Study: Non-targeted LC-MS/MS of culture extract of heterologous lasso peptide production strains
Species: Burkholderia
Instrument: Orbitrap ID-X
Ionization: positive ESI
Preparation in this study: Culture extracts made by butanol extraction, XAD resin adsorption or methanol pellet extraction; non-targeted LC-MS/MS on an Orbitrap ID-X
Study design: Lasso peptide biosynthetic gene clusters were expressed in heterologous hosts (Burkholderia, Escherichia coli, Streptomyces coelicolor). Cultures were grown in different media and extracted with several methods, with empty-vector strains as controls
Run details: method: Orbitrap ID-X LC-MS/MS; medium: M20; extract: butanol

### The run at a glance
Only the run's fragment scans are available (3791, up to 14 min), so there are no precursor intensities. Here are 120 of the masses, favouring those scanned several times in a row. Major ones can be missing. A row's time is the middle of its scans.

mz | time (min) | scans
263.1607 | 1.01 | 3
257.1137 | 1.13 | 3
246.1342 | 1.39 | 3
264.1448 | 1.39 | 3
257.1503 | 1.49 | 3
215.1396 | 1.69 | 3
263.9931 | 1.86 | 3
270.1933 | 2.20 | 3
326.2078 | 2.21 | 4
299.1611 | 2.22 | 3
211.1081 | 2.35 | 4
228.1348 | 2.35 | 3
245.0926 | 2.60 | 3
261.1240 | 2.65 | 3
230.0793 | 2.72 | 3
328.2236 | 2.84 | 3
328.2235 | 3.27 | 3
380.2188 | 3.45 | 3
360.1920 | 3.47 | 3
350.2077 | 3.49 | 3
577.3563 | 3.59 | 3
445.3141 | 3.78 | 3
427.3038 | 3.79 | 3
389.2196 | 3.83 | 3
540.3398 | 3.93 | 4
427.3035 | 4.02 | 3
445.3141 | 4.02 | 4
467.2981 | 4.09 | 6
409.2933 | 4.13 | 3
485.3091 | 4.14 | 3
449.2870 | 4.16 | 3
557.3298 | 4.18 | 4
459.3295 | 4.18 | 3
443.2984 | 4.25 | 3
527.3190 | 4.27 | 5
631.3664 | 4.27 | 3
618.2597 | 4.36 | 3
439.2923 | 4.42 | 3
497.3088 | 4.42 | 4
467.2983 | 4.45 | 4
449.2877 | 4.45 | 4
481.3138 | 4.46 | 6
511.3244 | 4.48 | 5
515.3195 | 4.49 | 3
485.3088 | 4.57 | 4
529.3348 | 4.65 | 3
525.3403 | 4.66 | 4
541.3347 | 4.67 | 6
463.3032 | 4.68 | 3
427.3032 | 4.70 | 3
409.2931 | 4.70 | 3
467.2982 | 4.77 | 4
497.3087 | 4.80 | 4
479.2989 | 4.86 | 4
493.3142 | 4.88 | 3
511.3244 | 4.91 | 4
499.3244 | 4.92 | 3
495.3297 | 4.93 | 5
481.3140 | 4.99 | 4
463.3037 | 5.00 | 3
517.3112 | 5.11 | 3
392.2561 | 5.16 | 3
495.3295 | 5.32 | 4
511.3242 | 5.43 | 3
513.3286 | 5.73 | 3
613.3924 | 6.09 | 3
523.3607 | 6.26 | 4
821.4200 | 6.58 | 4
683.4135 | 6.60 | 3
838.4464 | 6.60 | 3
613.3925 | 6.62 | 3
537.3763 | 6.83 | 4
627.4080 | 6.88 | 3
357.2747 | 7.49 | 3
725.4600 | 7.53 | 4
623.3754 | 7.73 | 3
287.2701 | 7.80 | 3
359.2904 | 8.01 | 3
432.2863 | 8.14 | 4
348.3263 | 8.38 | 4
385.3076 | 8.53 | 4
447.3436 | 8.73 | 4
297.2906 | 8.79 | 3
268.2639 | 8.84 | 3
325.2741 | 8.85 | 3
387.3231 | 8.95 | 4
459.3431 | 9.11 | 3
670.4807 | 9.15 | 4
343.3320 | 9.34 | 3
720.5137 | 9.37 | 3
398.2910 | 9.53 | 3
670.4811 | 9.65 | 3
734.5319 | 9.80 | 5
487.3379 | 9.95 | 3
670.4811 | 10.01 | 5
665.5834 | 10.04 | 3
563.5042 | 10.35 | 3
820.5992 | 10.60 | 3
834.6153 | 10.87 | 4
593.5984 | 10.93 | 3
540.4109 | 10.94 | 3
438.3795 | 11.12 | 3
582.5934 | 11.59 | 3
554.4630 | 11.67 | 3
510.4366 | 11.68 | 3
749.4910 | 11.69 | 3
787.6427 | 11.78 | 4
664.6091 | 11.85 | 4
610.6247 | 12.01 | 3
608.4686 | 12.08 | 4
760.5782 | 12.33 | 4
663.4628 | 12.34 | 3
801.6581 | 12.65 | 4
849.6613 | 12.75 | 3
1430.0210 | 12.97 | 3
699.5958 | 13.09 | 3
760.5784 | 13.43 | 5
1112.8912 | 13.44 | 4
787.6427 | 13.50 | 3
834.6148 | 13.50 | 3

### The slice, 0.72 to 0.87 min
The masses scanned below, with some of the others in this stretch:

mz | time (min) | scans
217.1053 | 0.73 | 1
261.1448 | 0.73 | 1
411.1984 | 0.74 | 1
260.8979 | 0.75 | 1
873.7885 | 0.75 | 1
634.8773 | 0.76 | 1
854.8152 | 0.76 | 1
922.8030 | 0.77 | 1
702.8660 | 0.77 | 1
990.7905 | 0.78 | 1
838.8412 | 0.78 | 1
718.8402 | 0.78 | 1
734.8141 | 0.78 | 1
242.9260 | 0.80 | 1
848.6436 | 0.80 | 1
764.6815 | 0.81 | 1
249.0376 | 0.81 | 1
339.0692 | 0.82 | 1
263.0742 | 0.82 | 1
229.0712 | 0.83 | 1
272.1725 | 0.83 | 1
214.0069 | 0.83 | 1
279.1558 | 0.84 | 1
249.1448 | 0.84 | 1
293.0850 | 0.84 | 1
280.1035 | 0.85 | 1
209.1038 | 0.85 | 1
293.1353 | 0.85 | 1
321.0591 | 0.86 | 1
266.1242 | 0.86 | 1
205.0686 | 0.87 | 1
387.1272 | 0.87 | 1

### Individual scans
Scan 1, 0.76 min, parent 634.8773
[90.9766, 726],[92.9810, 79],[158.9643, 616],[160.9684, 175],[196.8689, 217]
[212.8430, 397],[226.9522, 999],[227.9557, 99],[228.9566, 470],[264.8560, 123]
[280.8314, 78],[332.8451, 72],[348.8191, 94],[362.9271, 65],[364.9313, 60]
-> Reads as salt cluster ion.

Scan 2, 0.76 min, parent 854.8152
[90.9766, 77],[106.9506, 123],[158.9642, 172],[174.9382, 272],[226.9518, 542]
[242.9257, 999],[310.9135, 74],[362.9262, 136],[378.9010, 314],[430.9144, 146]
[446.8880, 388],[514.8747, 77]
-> Likely salt cluster ion: C12H12O24Na12K+.

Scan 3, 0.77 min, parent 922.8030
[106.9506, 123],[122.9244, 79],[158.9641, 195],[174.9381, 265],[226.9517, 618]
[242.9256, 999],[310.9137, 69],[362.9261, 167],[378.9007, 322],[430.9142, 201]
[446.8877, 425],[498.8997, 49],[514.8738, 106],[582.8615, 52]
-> Likely salt cluster ion: C13H9O22F6Na11K+.

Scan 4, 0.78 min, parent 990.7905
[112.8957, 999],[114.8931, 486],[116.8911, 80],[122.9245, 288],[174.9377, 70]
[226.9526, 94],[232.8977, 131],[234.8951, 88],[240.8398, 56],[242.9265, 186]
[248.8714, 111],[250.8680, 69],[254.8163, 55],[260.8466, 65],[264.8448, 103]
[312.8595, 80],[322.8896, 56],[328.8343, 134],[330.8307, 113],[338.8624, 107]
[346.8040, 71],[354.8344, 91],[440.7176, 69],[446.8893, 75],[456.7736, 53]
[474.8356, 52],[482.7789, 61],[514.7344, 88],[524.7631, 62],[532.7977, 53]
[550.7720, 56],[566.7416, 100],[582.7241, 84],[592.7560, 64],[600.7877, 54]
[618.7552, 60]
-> Best ion formula, uncertain: C59H109NO8P+. Much of the strong signal is not assigned to this ion.

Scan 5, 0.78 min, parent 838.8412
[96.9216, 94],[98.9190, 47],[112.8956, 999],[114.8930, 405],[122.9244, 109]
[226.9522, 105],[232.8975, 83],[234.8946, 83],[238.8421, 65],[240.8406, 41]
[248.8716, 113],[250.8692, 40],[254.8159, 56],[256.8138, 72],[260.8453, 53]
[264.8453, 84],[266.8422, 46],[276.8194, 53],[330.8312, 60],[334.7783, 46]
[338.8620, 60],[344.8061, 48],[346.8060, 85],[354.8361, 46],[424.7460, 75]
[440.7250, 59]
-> Reads as salt cluster ion. This scan alone may not settle the call.

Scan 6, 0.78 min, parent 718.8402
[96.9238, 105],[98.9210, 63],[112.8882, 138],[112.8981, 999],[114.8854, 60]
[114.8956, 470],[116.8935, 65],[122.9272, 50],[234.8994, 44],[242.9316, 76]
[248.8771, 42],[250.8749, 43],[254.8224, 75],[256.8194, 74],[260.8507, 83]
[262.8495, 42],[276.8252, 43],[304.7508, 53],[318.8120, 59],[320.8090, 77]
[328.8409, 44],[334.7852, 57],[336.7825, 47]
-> Likely salt cluster ion: C10H10O20Na10K+. This scan alone may not settle the call.

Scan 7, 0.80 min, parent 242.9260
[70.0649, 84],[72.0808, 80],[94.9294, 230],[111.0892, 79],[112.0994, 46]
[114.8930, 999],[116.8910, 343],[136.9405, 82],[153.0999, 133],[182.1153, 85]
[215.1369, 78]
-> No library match. No confident formula.

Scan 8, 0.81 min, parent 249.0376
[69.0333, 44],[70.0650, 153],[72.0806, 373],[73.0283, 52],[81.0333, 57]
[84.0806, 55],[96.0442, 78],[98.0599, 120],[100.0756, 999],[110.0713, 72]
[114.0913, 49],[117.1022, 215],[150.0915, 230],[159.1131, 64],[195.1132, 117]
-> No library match. No confident formula. Fragments with one fitting formula: 110.0713 C5H8N3+, 100.0756 C5H10NO+, 98.0599 C5H8NO+, 96.0442 C5H6NO+, 81.0333 C5H5O+, 73.0283 C3H5O2+, 72.0806 C4H10N+, 70.0650 C4H8N+. Possible markers: 70.0650 (proline immonium).

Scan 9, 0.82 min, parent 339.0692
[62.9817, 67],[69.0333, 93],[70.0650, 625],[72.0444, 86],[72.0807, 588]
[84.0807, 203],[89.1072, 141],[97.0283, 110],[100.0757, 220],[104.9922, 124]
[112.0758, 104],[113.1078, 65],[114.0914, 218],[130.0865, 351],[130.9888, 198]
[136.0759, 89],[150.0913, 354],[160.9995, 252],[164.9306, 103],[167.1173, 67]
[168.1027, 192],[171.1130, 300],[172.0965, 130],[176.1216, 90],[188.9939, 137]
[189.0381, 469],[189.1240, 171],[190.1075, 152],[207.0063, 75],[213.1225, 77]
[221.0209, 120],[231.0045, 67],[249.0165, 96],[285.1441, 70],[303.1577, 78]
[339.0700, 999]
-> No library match. No confident formula. Fragments with one fitting formula: 136.0759 C8H10NO+, 130.0865 C6H12NO2+, 114.0914 C6H12NO+, 113.1078 C6H13N2+, 112.0758 C6H10NO+, 100.0757 C5H10NO+, 97.0283 C5H5O2+, 89.1072 C4H13N2+, 84.0807 C5H10N+, 72.0807 C4H10N+, 72.0444 C3H6NO+, 70.0650 C4H8N+, 69.0333 C4H5O+. Possible markers: 84.0807 (lysine or pipecolate immonium), 70.0650 (proline immonium).

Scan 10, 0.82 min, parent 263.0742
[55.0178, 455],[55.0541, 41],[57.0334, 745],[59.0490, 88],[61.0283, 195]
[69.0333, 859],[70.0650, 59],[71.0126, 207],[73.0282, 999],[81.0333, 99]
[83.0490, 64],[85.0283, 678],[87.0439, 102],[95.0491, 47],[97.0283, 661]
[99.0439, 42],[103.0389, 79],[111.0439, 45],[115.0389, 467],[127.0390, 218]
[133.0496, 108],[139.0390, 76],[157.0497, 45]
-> Best ion formula, uncertain: C8H16NaO8+. This ion alone may not settle the call.
Annotated peaks:
  m/z 55.0178 C3H3O+
  m/z 55.0541 C4H7+
  m/z 57.0334 C3H5O+
  m/z 59.0490 C3H7O+
  m/z 61.0283 C2H5O2+
  m/z 69.0333 C4H5O+
  m/z 71.0126 C3H3O2+
  m/z 73.0282 C3H5O2+
  m/z 81.0333 C5H5O+
  m/z 83.0490 C5H7O+
  m/z 85.0283 C4H5O2+
  m/z 87.0439 C4H7O2+
  m/z 95.0491 C6H7O+
  m/z 97.0283 C5H5O2+
  m/z 99.0439 C5H7O2+
  m/z 103.0389 C4H7O3+
  m/z 111.0439 C6H7O2+
  m/z 115.0389 C5H7O3+
  m/z 127.0390 C6H7O3+
  m/z 133.0496 C5H9O4+
  m/z 139.0390 C7H7O3+
  m/z 157.0497 C7H9O4+

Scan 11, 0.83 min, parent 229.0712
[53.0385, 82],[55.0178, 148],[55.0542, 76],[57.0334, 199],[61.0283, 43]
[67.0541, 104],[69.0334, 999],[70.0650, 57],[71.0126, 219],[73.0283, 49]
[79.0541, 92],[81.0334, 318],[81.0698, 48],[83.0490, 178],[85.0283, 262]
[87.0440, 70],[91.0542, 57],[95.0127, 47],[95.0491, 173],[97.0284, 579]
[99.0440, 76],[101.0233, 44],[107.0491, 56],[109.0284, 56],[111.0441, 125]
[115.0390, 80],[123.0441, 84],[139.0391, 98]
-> The ion is C10H13O6+.
Annotated peaks:
  m/z 53.0385 C4H5+
  m/z 55.0178 C3H3O+
  m/z 55.0542 C4H7+
  m/z 57.0334 C3H5O+
  m/z 61.0283 C2H5O2+
  m/z 67.0541 C5H7+
  m/z 69.0334 C4H5O+
  m/z 71.0126 C3H3O2+
  m/z 73.0283 C3H5O2+
  m/z 79.0541 C6H7+
  m/z 81.0334 C5H5O+
  m/z 81.0698 C6H9+
  m/z 83.0490 C5H7O+
  m/z 85.0283 C4H5O2+
  m/z 87.0440 C4H7O2+
  m/z 91.0542 C7H7+
  m/z 95.0127 C5H3O2+
  m/z 95.0491 C6H7O+
  m/z 97.0284 C5H5O2+
  m/z 99.0440 C5H7O2+
  m/z 101.0233 C4H5O3+
  m/z 107.0491 C7H7O+
  m/z 109.0284 C6H5O2+
  m/z 111.0441 C6H7O2+
  m/z 115.0390 C5H7O3+
  m/z 123.0441 C7H7O2+
  m/z 139.0391 C7H7O3+

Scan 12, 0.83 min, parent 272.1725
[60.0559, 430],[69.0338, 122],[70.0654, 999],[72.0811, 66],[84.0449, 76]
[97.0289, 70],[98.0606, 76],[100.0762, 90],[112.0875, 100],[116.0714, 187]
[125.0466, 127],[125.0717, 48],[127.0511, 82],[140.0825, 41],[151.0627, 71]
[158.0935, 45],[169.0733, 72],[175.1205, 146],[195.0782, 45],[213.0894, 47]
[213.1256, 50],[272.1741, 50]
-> Likely formula C11H21N5O3 ([M+H]+, ion C11H22N5O3+). Likely class: Carboxylic acids and derivatives.
Candidates for C11H21N5O3 [M+H]+, with the chance of each:
  NC(N)=NCCCC(N)C(=O)N1CCCC1C(=O)O 40%
  Prolylarginine, N=C(N)NCCCC(NC(=O)C1CCCN1)C(=O)O 7%
  not listed 53%
Annotated peaks:
  m/z 69.0338 C4H5O+
  m/z 70.0654 C4H8N+
  m/z 72.0811 C4H10N+
  m/z 84.0449 C4H6NO+
  m/z 97.0289 C5H5O2+
  m/z 98.0606 C5H8NO+
  m/z 100.0762 C5H10NO+
  m/z 112.0875 C5H10N3+
  m/z 116.0714 C5H10NO2+
  m/z 125.0466 C4H5N4O+
  m/z 125.0717 C6H9N2O+
  m/z 127.0511 C5H7N2O2+
  m/z 140.0825 C6H10N3O+
  m/z 272.1741 C11H22N5O3+ precursor

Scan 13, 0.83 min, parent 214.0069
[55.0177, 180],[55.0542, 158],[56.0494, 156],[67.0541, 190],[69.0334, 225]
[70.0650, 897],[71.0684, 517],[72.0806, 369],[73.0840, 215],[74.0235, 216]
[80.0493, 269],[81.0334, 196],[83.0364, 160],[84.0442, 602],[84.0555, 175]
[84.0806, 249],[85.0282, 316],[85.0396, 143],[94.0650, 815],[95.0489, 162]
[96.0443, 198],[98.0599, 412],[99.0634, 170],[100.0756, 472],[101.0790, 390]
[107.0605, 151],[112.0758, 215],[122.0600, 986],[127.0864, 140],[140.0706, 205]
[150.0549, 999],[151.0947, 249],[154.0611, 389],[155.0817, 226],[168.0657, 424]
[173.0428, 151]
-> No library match. No confident formula.

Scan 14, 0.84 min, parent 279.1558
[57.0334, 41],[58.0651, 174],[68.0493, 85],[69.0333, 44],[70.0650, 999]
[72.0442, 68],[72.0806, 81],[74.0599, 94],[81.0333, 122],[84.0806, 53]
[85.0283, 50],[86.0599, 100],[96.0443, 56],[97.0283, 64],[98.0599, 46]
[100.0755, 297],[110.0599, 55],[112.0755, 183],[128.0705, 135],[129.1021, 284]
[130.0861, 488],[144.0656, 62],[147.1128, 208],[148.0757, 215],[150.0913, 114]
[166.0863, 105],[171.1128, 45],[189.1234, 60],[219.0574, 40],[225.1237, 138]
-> Likely formula C11H22N2O6 ([M+H]+, ion C11H23N2O6+). Likely class: Carboxylic acids and derivatives. This scan alone may not settle the call.
Candidates for C11H22N2O6 [M+H]+, with the chance of each:
  NC(CCCCNCC(=O)C(O)C(O)CO)C(=O)O 32%
  NC(CCCCNCC1(O)OCC(O)C1O)C(=O)O 19%
  not listed 49%
Annotated peaks:
  m/z 57.0334 C3H5O+
  m/z 58.0651 C3H8N+
  m/z 68.0493 C4H6N+
  m/z 69.0333 C4H5O+
  m/z 70.0650 C4H8N+
  m/z 72.0442 C3H6NO+
  m/z 72.0806 C4H10N+
  m/z 74.0599 C3H8NO+
  m/z 81.0333 C5H5O+
  m/z 84.0806 C5H10N+
  m/z 85.0283 C4H5O2+
  m/z 86.0599 C4H8NO+
  m/z 96.0443 C5H6NO+
  m/z 97.0283 C5H5O2+
  m/z 98.0599 C5H8NO+
  m/z 100.0755 C5H10NO+
  m/z 110.0599 C6H8NO+
  m/z 112.0755 C6H10NO+
  m/z 128.0705 C6H10NO2+
  m/z 129.1021 C6H13N2O+
  m/z 130.0861 C6H12NO2+
  m/z 144.0656 C6H10NO3+
  m/z 147.1128 C6H15N2O2+
  m/z 148.0757 C9H10NO+
  m/z 150.0913 C9H12NO+
  m/z 166.0863 C9H12NO2+
  m/z 171.1128 C8H15N2O2+
  m/z 189.1234 C8H17N2O3+
  m/z 225.1237 C11H17N2O3+

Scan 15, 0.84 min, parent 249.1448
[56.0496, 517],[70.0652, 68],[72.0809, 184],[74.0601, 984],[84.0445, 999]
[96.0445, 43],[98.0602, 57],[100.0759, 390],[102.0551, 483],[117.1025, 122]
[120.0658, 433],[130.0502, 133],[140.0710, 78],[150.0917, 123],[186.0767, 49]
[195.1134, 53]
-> Best ion formula, uncertain: C10H21N2O5+. Likely class: Carboxylic acids and derivatives.
Annotated peaks:
  m/z 56.0496 C3H6N+
  m/z 70.0652 C4H8N+
  m/z 72.0809 C4H10N+
  m/z 74.0601 C3H8NO+
  m/z 84.0445 C4H6NO+
  m/z 96.0445 C5H6NO+
  m/z 98.0602 C5H8NO+
  m/z 100.0759 C5H10NO+
  m/z 102.0551 C4H8NO2+
  m/z 117.1025 C5H13N2O+
  m/z 120.0658 C4H10NO3+
  m/z 130.0502 C5H8NO3+
  m/z 140.0710 C7H10NO2+
  m/z 150.0917 C9H12NO+
  m/z 186.0767 C8H12NO4+
  m/z 195.1134 C10H15N2O2+

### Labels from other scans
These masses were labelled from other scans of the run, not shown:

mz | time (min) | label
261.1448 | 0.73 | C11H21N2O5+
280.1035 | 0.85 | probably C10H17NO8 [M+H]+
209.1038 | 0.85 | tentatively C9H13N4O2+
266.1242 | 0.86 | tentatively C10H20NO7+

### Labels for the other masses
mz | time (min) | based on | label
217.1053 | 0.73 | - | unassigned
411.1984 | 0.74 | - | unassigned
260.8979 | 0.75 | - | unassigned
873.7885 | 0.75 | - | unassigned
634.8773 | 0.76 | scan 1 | probably a salt cluster ion
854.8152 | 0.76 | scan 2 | probably a salt cluster ion
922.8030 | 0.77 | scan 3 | probably a salt cluster ion
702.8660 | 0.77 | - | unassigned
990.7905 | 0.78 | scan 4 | tentatively C59H109NO8P+ (the spectrum may be mixed)
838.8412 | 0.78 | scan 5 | probably a salt cluster ion
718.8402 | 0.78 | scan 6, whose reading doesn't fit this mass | unassigned
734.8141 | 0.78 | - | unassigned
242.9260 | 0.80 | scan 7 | unassigned
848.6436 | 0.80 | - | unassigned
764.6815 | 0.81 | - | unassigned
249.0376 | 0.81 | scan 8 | unassigned
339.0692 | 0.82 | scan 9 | unassigned
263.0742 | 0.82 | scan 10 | tentatively C8H16NaO8+
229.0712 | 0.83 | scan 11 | C10H13O6+
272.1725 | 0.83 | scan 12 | probably C11H21N5O3 [M+H]+
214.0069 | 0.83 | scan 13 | unassigned
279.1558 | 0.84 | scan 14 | probably C11H22N2O6 [M+H]+
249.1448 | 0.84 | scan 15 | tentatively C10H21N2O5+
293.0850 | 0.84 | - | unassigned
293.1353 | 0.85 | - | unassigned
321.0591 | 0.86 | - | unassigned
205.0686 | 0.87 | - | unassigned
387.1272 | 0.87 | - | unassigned